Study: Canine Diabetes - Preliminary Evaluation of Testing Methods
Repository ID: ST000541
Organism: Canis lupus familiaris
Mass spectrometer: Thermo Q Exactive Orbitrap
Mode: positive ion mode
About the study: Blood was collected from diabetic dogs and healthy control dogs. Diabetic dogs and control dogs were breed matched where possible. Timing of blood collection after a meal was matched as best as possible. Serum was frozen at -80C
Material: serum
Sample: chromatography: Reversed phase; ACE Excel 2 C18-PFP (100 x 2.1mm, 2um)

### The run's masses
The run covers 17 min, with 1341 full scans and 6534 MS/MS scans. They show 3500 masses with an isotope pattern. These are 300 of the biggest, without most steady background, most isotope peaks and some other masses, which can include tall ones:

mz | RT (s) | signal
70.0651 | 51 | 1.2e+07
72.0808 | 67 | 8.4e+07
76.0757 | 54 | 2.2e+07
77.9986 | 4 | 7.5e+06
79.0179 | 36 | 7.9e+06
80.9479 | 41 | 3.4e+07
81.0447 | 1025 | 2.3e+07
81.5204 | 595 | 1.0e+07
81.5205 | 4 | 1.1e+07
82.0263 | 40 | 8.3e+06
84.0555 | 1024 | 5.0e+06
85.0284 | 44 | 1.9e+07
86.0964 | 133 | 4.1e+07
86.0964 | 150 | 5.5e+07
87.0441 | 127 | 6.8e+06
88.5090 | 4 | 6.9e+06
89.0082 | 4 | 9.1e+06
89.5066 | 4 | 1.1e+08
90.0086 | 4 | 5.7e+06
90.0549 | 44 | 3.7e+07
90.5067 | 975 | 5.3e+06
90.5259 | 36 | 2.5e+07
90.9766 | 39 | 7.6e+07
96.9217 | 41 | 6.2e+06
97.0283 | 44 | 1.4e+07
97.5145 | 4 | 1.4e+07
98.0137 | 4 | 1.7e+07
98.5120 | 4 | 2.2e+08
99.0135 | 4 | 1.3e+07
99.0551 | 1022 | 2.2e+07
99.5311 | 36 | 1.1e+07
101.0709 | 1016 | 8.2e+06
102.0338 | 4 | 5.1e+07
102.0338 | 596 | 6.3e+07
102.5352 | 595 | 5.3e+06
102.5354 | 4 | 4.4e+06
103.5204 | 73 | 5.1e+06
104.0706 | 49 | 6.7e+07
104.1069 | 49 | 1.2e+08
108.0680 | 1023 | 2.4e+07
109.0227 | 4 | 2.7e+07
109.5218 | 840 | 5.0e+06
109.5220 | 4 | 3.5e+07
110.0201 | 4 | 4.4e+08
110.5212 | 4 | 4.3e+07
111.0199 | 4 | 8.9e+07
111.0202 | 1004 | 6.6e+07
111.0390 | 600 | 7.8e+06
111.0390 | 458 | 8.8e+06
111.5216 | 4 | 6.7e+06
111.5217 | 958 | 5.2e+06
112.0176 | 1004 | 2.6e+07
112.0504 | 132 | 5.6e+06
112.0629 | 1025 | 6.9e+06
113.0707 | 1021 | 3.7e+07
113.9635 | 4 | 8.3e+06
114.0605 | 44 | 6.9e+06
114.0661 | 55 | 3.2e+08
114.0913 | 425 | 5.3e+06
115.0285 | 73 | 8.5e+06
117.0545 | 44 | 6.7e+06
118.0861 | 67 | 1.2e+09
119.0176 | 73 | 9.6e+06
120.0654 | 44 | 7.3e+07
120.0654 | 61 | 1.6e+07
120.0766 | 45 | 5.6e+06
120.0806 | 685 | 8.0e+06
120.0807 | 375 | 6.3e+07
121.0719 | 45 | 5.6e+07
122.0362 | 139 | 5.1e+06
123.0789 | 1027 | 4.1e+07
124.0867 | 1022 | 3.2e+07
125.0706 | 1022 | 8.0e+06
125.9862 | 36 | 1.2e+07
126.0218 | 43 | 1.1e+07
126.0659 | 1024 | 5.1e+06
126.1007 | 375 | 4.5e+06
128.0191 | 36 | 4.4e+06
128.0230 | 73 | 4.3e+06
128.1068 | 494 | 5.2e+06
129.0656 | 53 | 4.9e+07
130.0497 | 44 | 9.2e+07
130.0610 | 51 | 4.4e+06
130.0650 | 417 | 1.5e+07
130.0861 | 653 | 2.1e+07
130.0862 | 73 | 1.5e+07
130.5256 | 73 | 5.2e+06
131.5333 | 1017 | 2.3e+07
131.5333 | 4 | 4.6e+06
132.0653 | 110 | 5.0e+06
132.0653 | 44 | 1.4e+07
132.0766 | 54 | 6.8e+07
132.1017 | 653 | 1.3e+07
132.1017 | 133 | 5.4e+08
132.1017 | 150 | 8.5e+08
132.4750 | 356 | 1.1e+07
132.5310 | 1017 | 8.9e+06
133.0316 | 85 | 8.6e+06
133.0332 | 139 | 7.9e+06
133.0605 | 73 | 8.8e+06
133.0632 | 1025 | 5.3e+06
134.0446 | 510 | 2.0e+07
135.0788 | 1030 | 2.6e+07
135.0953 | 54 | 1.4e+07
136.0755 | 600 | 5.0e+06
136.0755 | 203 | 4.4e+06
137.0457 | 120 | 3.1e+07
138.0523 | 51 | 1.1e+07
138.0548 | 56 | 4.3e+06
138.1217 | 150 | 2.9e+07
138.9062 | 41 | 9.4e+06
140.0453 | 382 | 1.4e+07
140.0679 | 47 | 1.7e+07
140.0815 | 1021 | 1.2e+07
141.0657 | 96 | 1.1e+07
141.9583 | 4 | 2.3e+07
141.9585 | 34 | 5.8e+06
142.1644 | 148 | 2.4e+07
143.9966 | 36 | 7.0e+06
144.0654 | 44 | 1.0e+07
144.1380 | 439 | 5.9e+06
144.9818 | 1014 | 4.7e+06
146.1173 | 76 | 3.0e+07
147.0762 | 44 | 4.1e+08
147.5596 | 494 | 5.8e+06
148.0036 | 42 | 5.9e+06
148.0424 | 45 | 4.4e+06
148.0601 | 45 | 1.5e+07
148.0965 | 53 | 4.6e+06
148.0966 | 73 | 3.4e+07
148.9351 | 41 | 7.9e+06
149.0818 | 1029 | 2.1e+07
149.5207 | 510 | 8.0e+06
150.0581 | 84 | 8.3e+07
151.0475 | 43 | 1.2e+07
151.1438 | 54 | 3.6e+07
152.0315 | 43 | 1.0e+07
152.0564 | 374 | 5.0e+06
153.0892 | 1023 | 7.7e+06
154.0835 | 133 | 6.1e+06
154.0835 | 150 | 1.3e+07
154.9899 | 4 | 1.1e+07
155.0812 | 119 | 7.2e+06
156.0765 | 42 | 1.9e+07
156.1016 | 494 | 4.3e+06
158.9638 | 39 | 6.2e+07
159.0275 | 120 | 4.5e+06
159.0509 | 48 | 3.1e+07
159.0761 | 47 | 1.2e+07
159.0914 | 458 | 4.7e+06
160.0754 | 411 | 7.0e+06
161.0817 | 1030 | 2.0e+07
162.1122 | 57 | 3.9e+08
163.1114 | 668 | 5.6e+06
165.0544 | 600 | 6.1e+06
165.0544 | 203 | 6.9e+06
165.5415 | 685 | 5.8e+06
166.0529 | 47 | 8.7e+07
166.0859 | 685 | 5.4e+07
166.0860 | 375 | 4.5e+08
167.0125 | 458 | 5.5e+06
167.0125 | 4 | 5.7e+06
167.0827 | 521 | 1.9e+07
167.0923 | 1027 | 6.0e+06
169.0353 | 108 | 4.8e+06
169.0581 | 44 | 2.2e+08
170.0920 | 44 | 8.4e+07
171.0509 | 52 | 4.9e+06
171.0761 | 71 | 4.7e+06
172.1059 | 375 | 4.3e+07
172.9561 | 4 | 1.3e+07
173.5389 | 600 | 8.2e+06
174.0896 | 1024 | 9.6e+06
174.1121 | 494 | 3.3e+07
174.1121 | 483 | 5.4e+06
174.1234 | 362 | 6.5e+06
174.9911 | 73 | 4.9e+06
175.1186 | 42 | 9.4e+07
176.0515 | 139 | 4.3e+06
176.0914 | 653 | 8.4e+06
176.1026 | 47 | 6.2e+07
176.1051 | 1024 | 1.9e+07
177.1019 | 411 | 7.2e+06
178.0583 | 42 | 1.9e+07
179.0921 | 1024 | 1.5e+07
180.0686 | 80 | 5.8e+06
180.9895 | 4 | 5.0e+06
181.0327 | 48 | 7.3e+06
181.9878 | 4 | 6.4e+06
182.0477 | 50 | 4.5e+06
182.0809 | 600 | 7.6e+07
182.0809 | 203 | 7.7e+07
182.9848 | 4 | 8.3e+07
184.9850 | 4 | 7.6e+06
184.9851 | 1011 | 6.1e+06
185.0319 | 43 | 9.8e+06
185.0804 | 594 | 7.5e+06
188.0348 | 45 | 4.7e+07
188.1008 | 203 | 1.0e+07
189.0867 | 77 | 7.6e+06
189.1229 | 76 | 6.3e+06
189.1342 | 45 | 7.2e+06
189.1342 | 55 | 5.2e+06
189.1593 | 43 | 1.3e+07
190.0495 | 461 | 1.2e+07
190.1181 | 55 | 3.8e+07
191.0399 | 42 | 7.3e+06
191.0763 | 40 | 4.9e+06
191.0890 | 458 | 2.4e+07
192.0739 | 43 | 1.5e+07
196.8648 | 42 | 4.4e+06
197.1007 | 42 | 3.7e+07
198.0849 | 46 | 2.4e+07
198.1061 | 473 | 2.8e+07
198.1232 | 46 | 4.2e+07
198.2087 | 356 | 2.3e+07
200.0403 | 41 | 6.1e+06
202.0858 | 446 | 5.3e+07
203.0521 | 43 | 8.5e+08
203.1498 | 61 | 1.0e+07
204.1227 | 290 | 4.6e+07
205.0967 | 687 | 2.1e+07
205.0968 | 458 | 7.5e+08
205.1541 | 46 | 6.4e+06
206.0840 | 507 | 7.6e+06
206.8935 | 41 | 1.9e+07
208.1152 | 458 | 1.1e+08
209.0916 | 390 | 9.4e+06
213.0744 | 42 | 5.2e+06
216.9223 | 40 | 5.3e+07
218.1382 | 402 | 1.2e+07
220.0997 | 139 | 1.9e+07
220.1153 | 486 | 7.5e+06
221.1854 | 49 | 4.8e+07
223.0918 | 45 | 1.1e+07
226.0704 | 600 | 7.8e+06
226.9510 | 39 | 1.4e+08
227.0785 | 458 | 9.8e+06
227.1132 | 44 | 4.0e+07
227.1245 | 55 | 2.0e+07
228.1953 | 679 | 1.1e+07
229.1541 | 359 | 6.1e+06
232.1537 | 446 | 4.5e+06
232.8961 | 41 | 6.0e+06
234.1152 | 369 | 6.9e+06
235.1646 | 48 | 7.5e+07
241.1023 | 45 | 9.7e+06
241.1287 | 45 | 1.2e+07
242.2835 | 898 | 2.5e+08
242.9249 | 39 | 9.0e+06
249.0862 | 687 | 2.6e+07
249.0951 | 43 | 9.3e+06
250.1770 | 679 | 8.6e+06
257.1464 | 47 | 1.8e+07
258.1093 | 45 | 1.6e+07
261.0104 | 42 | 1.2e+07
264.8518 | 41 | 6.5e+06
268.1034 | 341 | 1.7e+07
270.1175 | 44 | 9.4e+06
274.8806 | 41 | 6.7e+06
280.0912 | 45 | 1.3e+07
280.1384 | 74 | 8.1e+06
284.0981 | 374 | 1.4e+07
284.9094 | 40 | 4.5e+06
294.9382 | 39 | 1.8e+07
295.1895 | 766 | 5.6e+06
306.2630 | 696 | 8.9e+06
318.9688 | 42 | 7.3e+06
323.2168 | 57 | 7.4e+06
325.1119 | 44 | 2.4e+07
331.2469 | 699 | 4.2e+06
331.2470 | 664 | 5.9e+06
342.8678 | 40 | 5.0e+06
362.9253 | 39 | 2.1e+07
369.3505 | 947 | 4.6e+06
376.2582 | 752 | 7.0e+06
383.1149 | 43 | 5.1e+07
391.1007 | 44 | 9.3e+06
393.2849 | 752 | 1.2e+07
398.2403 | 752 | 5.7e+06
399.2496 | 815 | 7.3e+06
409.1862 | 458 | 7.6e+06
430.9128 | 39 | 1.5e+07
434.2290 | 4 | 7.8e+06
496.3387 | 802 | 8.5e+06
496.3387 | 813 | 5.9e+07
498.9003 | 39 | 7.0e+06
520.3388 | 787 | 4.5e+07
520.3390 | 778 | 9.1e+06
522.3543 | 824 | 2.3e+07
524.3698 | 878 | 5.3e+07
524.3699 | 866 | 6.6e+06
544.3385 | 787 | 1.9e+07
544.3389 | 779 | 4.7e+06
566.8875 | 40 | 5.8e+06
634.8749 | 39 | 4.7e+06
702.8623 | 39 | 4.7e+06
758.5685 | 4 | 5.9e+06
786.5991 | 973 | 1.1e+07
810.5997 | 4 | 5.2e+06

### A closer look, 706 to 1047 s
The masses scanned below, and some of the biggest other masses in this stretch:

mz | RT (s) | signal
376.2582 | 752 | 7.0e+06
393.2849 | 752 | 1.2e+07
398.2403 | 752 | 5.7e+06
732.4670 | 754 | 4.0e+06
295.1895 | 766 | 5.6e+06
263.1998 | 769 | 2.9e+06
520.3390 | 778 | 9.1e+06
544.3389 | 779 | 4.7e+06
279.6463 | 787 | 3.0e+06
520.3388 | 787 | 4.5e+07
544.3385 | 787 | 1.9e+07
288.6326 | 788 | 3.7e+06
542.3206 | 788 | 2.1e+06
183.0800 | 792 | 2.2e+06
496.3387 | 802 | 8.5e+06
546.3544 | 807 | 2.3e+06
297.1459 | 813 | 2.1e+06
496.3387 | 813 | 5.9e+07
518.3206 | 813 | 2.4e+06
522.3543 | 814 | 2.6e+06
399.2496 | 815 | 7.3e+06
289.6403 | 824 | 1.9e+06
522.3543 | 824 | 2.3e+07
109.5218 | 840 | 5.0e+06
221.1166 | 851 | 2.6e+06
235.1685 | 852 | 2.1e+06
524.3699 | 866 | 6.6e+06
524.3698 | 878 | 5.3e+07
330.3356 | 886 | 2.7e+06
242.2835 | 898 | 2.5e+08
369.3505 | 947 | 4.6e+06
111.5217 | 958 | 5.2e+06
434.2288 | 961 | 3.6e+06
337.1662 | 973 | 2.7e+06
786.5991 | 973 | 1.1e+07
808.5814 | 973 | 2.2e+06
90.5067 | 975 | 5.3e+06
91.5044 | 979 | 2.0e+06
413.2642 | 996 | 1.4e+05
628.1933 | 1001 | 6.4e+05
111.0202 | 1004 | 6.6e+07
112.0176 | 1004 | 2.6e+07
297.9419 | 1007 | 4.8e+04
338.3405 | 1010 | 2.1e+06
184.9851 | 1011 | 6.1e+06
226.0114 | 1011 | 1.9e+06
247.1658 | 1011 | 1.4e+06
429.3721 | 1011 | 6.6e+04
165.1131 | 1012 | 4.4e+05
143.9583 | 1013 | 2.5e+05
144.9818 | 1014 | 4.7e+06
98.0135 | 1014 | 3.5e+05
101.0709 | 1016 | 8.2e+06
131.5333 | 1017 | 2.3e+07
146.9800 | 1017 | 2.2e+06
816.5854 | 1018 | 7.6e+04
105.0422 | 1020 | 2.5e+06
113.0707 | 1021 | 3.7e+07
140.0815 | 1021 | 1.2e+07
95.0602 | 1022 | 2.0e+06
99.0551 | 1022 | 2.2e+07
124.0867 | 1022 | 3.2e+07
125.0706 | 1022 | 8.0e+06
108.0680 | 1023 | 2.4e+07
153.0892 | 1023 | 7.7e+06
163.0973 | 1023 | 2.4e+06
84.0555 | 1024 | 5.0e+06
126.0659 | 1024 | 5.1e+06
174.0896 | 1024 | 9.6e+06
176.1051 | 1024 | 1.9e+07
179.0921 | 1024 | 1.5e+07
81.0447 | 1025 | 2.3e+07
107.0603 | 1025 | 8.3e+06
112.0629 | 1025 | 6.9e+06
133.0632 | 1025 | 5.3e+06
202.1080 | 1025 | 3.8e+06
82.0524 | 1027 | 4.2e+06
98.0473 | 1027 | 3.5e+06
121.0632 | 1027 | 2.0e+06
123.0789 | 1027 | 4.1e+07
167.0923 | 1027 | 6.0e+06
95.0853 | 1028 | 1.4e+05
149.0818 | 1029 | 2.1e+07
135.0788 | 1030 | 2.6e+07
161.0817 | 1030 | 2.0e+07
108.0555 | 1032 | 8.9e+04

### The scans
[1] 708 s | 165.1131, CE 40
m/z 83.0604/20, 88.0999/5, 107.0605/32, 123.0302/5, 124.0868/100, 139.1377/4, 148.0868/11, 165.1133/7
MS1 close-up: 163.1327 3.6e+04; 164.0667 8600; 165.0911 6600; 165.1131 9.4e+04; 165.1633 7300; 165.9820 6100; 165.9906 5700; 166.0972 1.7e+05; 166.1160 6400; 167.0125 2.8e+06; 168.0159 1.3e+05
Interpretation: Assigned ions: 148.0868 C8H10N3+, 124.0868 C6H10N3+, 107.0605 C6H7N2+, 83.0604 C4H7N2+. Ion formula C8H13N4+; adduct and structure open.

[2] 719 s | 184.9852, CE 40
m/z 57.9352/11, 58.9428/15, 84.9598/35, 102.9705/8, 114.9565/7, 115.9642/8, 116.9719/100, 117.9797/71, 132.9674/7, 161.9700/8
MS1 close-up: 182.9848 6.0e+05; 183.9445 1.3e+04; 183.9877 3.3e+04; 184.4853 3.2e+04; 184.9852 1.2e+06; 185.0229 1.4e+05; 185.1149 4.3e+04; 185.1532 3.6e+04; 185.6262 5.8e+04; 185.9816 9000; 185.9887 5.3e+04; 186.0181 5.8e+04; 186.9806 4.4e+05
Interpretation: Reads as inorganic or metal-containing ion.

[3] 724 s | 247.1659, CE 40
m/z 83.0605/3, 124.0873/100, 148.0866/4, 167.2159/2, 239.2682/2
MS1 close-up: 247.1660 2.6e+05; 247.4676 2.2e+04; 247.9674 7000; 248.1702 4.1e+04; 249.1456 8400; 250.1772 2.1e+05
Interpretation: Assigned product ions: 148.0866 C8H10N3+, 124.0873 C6H10N3+. Tentative composition C12H19N6+.

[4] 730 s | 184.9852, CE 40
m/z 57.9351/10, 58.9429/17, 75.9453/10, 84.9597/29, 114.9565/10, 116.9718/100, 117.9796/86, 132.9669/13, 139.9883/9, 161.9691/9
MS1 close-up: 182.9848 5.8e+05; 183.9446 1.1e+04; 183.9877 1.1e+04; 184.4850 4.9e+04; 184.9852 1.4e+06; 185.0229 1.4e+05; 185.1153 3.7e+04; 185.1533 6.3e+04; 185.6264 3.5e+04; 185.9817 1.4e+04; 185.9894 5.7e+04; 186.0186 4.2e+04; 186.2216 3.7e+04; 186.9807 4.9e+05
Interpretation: Reads as inorganic or metal-containing ion.

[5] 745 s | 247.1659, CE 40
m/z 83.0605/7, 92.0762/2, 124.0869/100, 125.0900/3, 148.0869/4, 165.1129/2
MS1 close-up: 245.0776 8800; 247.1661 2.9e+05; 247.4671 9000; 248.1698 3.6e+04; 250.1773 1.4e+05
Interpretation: Assigned ions: 124.0869 C6H10N3+, 83.0605 C4H7N2+. Tentative composition C12H19N6+.

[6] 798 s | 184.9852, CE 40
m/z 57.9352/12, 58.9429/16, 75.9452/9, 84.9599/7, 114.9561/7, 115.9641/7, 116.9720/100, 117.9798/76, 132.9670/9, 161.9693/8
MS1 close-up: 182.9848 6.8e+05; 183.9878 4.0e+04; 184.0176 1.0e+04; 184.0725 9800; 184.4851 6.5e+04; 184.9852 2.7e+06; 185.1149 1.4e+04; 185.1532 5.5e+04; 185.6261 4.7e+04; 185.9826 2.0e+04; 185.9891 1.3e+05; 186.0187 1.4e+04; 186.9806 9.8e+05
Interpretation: Reads as inorganic or metal-containing ion.

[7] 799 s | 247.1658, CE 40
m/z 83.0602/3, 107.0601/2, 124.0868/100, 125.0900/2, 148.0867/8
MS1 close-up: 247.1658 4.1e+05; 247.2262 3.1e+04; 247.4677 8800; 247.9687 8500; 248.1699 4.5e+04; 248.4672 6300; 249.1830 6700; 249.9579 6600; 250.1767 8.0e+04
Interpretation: Assigned product ions: 148.0867 C8H10N3+, 124.0868 C6H10N3+. Tentative composition C12H19N6+.

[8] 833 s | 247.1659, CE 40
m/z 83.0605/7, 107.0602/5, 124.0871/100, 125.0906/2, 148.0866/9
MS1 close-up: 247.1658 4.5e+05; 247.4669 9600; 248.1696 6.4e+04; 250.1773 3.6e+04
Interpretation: Peaks explained: 148.0866 C8H10N3+, 124.0871 C6H10N3+. Tentative composition C12H19N6+.

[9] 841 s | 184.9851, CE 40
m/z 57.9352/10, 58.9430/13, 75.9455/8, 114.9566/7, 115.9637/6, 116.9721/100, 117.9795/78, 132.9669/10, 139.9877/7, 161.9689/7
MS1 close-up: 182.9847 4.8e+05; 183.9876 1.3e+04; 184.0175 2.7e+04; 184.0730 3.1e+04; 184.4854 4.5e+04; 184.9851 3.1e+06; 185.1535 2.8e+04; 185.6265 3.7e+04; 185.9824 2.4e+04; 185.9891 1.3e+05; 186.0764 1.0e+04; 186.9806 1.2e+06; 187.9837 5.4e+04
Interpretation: Reads as inorganic or metal-containing ion.

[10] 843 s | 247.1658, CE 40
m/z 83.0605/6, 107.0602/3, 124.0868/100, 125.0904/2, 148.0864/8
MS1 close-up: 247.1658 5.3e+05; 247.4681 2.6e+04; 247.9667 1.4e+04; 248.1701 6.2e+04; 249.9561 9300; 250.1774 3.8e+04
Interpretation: Peaks explained: 148.0864 C8H10N3+, 124.0868 C6H10N3+, 83.0605 C4H7N2+. Tentative composition C12H19N6+.

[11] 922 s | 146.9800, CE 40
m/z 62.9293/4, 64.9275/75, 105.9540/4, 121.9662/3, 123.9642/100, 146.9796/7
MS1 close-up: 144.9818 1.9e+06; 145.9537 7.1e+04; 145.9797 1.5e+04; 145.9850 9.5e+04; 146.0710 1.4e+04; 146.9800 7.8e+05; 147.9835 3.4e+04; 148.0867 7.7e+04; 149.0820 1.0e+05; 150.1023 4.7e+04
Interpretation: Reads as inorganic or metal-containing ion.

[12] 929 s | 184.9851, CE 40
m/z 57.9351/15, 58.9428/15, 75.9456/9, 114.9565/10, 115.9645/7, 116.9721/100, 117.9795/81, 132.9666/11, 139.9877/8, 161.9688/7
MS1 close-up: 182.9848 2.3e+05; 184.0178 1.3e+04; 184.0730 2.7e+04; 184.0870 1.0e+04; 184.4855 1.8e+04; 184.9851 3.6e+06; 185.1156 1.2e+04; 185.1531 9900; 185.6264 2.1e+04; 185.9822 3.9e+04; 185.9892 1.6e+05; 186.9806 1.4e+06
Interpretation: Reads as inorganic or metal-containing ion.

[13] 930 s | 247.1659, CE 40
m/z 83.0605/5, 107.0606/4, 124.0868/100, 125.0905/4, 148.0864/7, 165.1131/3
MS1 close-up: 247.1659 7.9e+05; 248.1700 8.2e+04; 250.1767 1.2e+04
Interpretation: Tentative composition C12H19N6+.

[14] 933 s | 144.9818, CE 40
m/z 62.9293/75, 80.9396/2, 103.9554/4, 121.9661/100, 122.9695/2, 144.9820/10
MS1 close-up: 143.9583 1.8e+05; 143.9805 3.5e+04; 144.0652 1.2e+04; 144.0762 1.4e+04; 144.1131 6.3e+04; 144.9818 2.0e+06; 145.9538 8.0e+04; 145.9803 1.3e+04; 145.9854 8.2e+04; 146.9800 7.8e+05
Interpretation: Reads as inorganic or metal-containing ion.

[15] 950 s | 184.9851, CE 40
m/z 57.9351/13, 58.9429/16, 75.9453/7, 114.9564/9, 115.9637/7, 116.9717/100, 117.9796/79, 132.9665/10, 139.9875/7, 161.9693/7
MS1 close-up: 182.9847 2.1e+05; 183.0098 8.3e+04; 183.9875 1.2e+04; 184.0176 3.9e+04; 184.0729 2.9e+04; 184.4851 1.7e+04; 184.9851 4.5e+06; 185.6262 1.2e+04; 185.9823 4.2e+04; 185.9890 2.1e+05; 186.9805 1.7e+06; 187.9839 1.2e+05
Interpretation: Reads as inorganic or metal-containing ion.

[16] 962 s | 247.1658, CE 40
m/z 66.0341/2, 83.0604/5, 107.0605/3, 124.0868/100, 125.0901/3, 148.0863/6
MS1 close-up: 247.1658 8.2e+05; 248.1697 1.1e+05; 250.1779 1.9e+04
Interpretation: Assigned product ions: 148.0863 C8H10N3+, 124.0868 C6H10N3+. Tentative composition C12H19N6+.

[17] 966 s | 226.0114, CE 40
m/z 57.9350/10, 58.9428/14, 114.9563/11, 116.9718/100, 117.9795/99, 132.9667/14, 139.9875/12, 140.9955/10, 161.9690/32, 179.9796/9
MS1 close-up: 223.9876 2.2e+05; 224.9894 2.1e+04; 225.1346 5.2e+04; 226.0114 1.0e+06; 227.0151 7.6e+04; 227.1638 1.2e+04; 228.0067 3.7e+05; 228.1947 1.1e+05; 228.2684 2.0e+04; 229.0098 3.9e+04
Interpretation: Reads as inorganic or metal-containing ion.

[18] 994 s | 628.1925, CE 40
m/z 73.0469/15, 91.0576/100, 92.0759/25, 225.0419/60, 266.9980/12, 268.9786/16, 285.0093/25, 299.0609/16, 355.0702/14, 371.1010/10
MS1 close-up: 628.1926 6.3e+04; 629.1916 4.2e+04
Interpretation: Reads as siloxane background ion.

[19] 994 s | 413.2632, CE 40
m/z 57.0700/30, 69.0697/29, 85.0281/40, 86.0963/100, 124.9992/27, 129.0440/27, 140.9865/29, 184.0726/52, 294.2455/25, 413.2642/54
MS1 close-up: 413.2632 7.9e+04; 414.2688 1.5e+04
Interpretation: Tentative formulas, best first: C19H39ClN4NaO2+ 0.65. The first would be C19H39ClN4O2 as [M+Na]+. Assuming C19H39ClN4NaO2+: fragments: 86.0963 C5H12N+, 85.0281 C4H5O2+. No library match.

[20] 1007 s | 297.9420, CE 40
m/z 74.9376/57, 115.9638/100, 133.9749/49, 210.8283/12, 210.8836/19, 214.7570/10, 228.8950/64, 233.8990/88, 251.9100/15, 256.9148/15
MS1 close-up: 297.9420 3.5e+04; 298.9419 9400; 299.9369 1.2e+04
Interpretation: Reads as inorganic or metal-containing ion.

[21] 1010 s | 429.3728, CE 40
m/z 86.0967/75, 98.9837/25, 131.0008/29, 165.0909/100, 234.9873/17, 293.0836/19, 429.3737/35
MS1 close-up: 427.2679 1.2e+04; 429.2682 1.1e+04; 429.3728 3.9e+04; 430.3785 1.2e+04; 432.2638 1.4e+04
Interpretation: Formula: undetermined. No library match.

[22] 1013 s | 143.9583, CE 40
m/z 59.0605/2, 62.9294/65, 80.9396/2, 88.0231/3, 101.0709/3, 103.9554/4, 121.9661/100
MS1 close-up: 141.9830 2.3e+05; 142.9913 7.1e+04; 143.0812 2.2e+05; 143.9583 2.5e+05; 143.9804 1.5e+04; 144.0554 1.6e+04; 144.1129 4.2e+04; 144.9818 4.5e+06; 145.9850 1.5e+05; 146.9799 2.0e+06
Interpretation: Reads as inorganic or metal-containing ion.

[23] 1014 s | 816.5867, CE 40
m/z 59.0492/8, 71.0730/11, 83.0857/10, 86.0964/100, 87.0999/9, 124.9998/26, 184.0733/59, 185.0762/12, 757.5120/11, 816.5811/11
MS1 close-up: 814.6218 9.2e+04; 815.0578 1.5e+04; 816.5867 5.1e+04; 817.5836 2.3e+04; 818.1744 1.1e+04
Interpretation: Probably PC O-38:5, C46H84NO7P, as [M+Na]+. Another ion of the same compound would help confirm this.

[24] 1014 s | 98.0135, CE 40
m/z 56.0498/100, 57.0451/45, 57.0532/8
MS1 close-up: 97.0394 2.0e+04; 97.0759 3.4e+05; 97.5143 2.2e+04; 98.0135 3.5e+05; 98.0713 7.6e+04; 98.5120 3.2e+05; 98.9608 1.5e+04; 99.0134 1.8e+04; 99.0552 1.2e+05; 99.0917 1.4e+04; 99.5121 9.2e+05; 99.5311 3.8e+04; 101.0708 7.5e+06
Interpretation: Formula: undetermined. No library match. The spectrum may be mixed.

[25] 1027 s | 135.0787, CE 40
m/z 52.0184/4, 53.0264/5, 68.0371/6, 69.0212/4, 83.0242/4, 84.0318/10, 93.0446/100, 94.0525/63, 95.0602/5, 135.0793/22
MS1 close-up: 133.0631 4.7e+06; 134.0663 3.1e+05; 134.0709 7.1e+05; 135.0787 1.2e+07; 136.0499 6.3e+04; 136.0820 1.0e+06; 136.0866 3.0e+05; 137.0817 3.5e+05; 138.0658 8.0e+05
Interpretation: Formula: undetermined. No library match.

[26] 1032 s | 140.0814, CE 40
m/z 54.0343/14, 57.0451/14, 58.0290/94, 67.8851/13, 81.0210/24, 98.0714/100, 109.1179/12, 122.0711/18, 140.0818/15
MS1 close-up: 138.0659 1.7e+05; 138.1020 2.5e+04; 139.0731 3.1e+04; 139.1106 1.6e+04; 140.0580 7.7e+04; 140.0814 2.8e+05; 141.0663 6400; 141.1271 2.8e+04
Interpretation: Assigned product ions: 122.0711 C6H8N3+, 98.0714 C4H8N3+, 58.0290 C2H4NO+, 57.0451 C2H5N2+, 54.0343 C3H4N+. Likely formula C6H9N3O ([M+H]+, ion C6H10N3O+). Likely class: Organonitrogen compounds.

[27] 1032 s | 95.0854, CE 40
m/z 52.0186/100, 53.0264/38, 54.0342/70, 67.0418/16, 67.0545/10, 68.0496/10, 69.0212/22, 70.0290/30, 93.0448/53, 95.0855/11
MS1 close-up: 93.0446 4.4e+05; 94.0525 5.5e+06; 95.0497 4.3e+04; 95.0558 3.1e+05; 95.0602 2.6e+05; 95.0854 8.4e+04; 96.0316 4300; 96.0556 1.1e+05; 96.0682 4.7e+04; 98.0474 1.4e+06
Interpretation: Tentative composition C7H11+. The call may need more than this one scan. Some main peaks are unassigned, so the spectrum may be mixed. The spectrum may be mixed.

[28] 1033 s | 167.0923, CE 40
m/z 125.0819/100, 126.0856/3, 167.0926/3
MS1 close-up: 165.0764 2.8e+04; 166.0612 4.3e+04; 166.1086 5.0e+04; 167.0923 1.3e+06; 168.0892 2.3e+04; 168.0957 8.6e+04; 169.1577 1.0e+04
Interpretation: Likely formula C7H10N4O ([M+H]+, ion C7H11N4O+).

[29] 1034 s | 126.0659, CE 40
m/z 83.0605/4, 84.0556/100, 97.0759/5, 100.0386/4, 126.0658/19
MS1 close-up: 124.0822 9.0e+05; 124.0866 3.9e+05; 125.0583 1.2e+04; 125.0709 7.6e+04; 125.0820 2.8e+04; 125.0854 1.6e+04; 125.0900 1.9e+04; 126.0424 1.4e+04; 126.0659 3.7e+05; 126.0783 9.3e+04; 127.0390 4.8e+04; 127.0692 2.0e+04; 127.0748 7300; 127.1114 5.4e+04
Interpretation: Likely formula C5H7N3O ([M+H]+, ion C5H8N3O+).

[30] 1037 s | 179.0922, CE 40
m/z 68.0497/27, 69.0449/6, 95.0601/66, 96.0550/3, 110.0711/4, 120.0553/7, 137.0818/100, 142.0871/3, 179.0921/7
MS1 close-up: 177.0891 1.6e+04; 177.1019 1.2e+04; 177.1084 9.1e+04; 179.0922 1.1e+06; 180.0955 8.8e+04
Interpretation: Assigned product ions: 137.0818 C6H9N4+, 95.0601 C5H7N2+, 68.0497 C4H6N+. Ion formula C8H11N4O+; adduct and structure open.

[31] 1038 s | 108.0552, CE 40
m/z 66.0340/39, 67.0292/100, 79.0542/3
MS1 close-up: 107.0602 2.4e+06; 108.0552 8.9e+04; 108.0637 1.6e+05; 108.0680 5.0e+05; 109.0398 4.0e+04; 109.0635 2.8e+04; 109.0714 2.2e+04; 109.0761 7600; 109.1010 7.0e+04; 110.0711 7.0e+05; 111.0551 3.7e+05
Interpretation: Peaks explained: 67.0292 C3H3N2+, 66.0340 C4H4N+. Ion formula C5H6N3+; adduct and structure open.

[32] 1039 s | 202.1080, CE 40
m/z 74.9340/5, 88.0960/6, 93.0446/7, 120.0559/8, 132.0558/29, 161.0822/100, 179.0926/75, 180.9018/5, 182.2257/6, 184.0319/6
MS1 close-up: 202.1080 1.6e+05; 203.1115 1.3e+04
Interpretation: Assigned ions: 161.0822 C8H9N4+, 132.0558 C7H6N3+, 120.0559 C6H6N3+, 93.0446 C5H5N2+. Ion formula C10H12N5+; adduct and structure open.

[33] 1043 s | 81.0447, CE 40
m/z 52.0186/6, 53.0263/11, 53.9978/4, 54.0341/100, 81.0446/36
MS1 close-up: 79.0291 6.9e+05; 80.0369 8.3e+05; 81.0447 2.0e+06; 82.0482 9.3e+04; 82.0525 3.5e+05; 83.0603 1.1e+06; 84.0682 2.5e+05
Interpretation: Assigned ions: 54.0341 C3H4N+, 52.0186 C3H2N+. Likely formula C4H4N2 ([M+H]+, ion C4H5N2+).
Chance of each structure for C4H4N2 [M+H]+: Pyrazine, c1cnccn1: 0.27; Pyrimidine, c1cncnc1: 0.08; Pyridazine, c1ccnnc1: 0.07; cyclobut-3-ene-1,2-diimine, N=c1ccc1=N: 0.05; not listed: 0.53

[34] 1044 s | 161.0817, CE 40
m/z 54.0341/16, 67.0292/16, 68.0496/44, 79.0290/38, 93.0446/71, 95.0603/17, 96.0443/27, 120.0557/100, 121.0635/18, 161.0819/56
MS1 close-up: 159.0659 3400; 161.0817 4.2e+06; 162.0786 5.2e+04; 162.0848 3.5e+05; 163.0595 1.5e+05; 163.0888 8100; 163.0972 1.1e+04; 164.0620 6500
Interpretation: Assigned product ions: 120.0557 C6H6N3+, 93.0446 C5H5N2+, 79.0290 C4H3N2+, 68.0496 C4H6N+. Ion formula C8H9N4+; adduct and structure open.

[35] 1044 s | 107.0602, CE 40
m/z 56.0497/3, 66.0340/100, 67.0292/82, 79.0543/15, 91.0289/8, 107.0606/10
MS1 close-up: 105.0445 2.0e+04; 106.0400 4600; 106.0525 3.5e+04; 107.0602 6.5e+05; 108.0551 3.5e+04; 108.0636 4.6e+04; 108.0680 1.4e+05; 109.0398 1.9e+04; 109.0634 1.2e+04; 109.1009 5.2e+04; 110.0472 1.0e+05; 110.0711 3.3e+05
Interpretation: Ion formula C6H7N2+; adduct and structure open.

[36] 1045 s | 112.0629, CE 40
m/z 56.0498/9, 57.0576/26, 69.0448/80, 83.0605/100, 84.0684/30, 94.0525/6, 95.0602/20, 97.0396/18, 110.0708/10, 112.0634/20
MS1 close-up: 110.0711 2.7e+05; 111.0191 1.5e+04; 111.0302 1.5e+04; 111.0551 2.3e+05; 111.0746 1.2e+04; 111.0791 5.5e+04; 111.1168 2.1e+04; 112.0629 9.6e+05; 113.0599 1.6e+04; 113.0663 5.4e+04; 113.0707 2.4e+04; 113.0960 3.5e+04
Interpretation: Losses from the precursor: CO to 84.0684. Formula: undetermined. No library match.

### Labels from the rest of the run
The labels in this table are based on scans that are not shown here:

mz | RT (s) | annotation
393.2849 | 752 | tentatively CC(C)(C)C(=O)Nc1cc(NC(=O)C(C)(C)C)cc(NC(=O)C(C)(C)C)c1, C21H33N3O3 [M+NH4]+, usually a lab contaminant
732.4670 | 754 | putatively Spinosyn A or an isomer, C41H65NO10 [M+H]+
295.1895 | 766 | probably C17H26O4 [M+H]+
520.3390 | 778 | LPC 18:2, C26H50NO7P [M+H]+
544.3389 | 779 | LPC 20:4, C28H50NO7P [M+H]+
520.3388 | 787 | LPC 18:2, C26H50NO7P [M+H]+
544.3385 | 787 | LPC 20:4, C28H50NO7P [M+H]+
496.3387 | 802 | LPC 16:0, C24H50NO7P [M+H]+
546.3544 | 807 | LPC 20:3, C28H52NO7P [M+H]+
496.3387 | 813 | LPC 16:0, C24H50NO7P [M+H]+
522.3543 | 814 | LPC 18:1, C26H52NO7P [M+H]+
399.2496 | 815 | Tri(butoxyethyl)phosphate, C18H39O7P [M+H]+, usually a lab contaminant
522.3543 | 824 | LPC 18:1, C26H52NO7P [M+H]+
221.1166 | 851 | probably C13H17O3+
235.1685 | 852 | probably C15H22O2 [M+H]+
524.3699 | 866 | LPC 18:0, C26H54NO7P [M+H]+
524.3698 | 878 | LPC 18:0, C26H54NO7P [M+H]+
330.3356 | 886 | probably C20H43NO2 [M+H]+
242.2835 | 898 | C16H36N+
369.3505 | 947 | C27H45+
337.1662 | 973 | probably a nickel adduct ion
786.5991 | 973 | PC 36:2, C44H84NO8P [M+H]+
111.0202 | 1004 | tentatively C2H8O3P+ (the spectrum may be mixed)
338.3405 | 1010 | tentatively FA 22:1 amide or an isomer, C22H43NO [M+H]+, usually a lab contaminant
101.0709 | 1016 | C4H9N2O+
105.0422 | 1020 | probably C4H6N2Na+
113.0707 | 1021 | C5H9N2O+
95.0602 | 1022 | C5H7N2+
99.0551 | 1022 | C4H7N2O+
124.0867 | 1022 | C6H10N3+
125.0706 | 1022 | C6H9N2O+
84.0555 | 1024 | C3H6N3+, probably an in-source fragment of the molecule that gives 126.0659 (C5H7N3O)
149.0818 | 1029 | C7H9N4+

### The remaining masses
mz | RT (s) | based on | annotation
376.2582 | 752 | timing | probably [M+H]+ of the molecule that gives 393.2849 (C21H33N3O3), usually a lab contaminant
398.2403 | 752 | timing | probably [M+Na]+ of the molecule that gives 393.2849 (C21H33N3O3), usually a lab contaminant
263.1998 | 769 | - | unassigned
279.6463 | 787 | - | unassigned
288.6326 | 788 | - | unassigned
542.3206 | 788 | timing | probably [M+Na]+ of the molecule that gives 520.3388 (LPC 18:2)
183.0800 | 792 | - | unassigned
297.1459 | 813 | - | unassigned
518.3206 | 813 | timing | probably [M+Na]+ of the molecule that gives 496.3387 (LPC 16:0)
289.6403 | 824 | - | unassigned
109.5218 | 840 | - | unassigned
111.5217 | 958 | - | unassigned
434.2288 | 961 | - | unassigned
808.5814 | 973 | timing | probably [M+Na]+ of the molecule that gives 786.5991 (PC 36:2)
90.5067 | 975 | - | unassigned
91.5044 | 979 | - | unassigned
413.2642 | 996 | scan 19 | unassigned
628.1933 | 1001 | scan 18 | probably a siloxane background ion
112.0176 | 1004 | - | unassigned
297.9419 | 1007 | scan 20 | probably an inorganic or metal-containing ion
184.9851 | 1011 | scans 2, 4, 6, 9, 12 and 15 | probably an inorganic or metal-containing ion
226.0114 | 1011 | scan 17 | probably an inorganic or metal-containing ion
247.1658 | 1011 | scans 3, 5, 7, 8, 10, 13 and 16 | tentatively C12H19N6+
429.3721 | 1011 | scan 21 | unassigned
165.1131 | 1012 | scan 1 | C8H13N4+
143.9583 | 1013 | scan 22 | probably an inorganic or metal-containing ion
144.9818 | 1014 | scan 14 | probably an inorganic or metal-containing ion
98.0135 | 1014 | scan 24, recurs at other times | unassigned (perhaps background, or a peak's tail)
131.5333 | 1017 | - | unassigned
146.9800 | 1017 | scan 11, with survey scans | probably an isotope peak of 144.9818
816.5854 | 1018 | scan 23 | likely PC O-38:5, C46H84NO7P [M+Na]+
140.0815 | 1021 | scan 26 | probably C6H9N3O [M+H]+
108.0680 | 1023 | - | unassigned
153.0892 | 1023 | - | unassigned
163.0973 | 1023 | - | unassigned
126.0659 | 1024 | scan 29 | probably C5H7N3O [M+H]+
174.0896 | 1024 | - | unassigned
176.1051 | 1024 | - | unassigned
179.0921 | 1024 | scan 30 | C8H11N4O+
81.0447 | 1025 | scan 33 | probably C4H4N2 [M+H]+
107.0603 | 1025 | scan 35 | C6H7N2+
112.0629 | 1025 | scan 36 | unassigned
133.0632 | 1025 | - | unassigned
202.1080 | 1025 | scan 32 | C10H12N5+
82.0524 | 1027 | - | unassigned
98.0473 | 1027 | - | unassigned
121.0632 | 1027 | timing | probably an in-source fragment of the molecule that gives 161.0817 (C8H9N4+)
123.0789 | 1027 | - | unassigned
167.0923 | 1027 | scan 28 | probably C7H10N4O [M+H]+
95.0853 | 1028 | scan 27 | tentatively C7H11+ (the spectrum may be mixed)
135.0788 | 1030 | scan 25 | unassigned
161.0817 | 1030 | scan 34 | C8H9N4+
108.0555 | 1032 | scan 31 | C5H6N3+

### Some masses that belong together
- At 752 s, 3 masses probably come from one molecule, tentatively CC(C)(C)C(=O)Nc1cc(NC(=O)C(C)(C)C)cc(NC(=O)C(C)(C)C)c1 (C21H33N3O3), usually a lab contaminant: 393.2849 [M+NH4]+, 376.2582 [M+H]+ and 398.2403 [M+Na]+.
- At 787 s, 2 masses probably come from one molecule, LPC 18:2 (C26H50NO7P): 520.3388 [M+H]+ and 542.3206 [M+Na]+.
- At 813 s, 2 masses probably come from one molecule, LPC 16:0 (C24H50NO7P): 496.3387 [M+H]+ and 518.3206 [M+Na]+.
- At 973 s, 2 masses probably come from one molecule, PC 36:2 (C44H84NO8P): 786.5991 [M+H]+ and 808.5814 [M+Na]+.
- At 1024 s, 2 masses probably come from one molecule, C5H7N3O: 126.0659 [M+H]+ and 84.0555 fragment.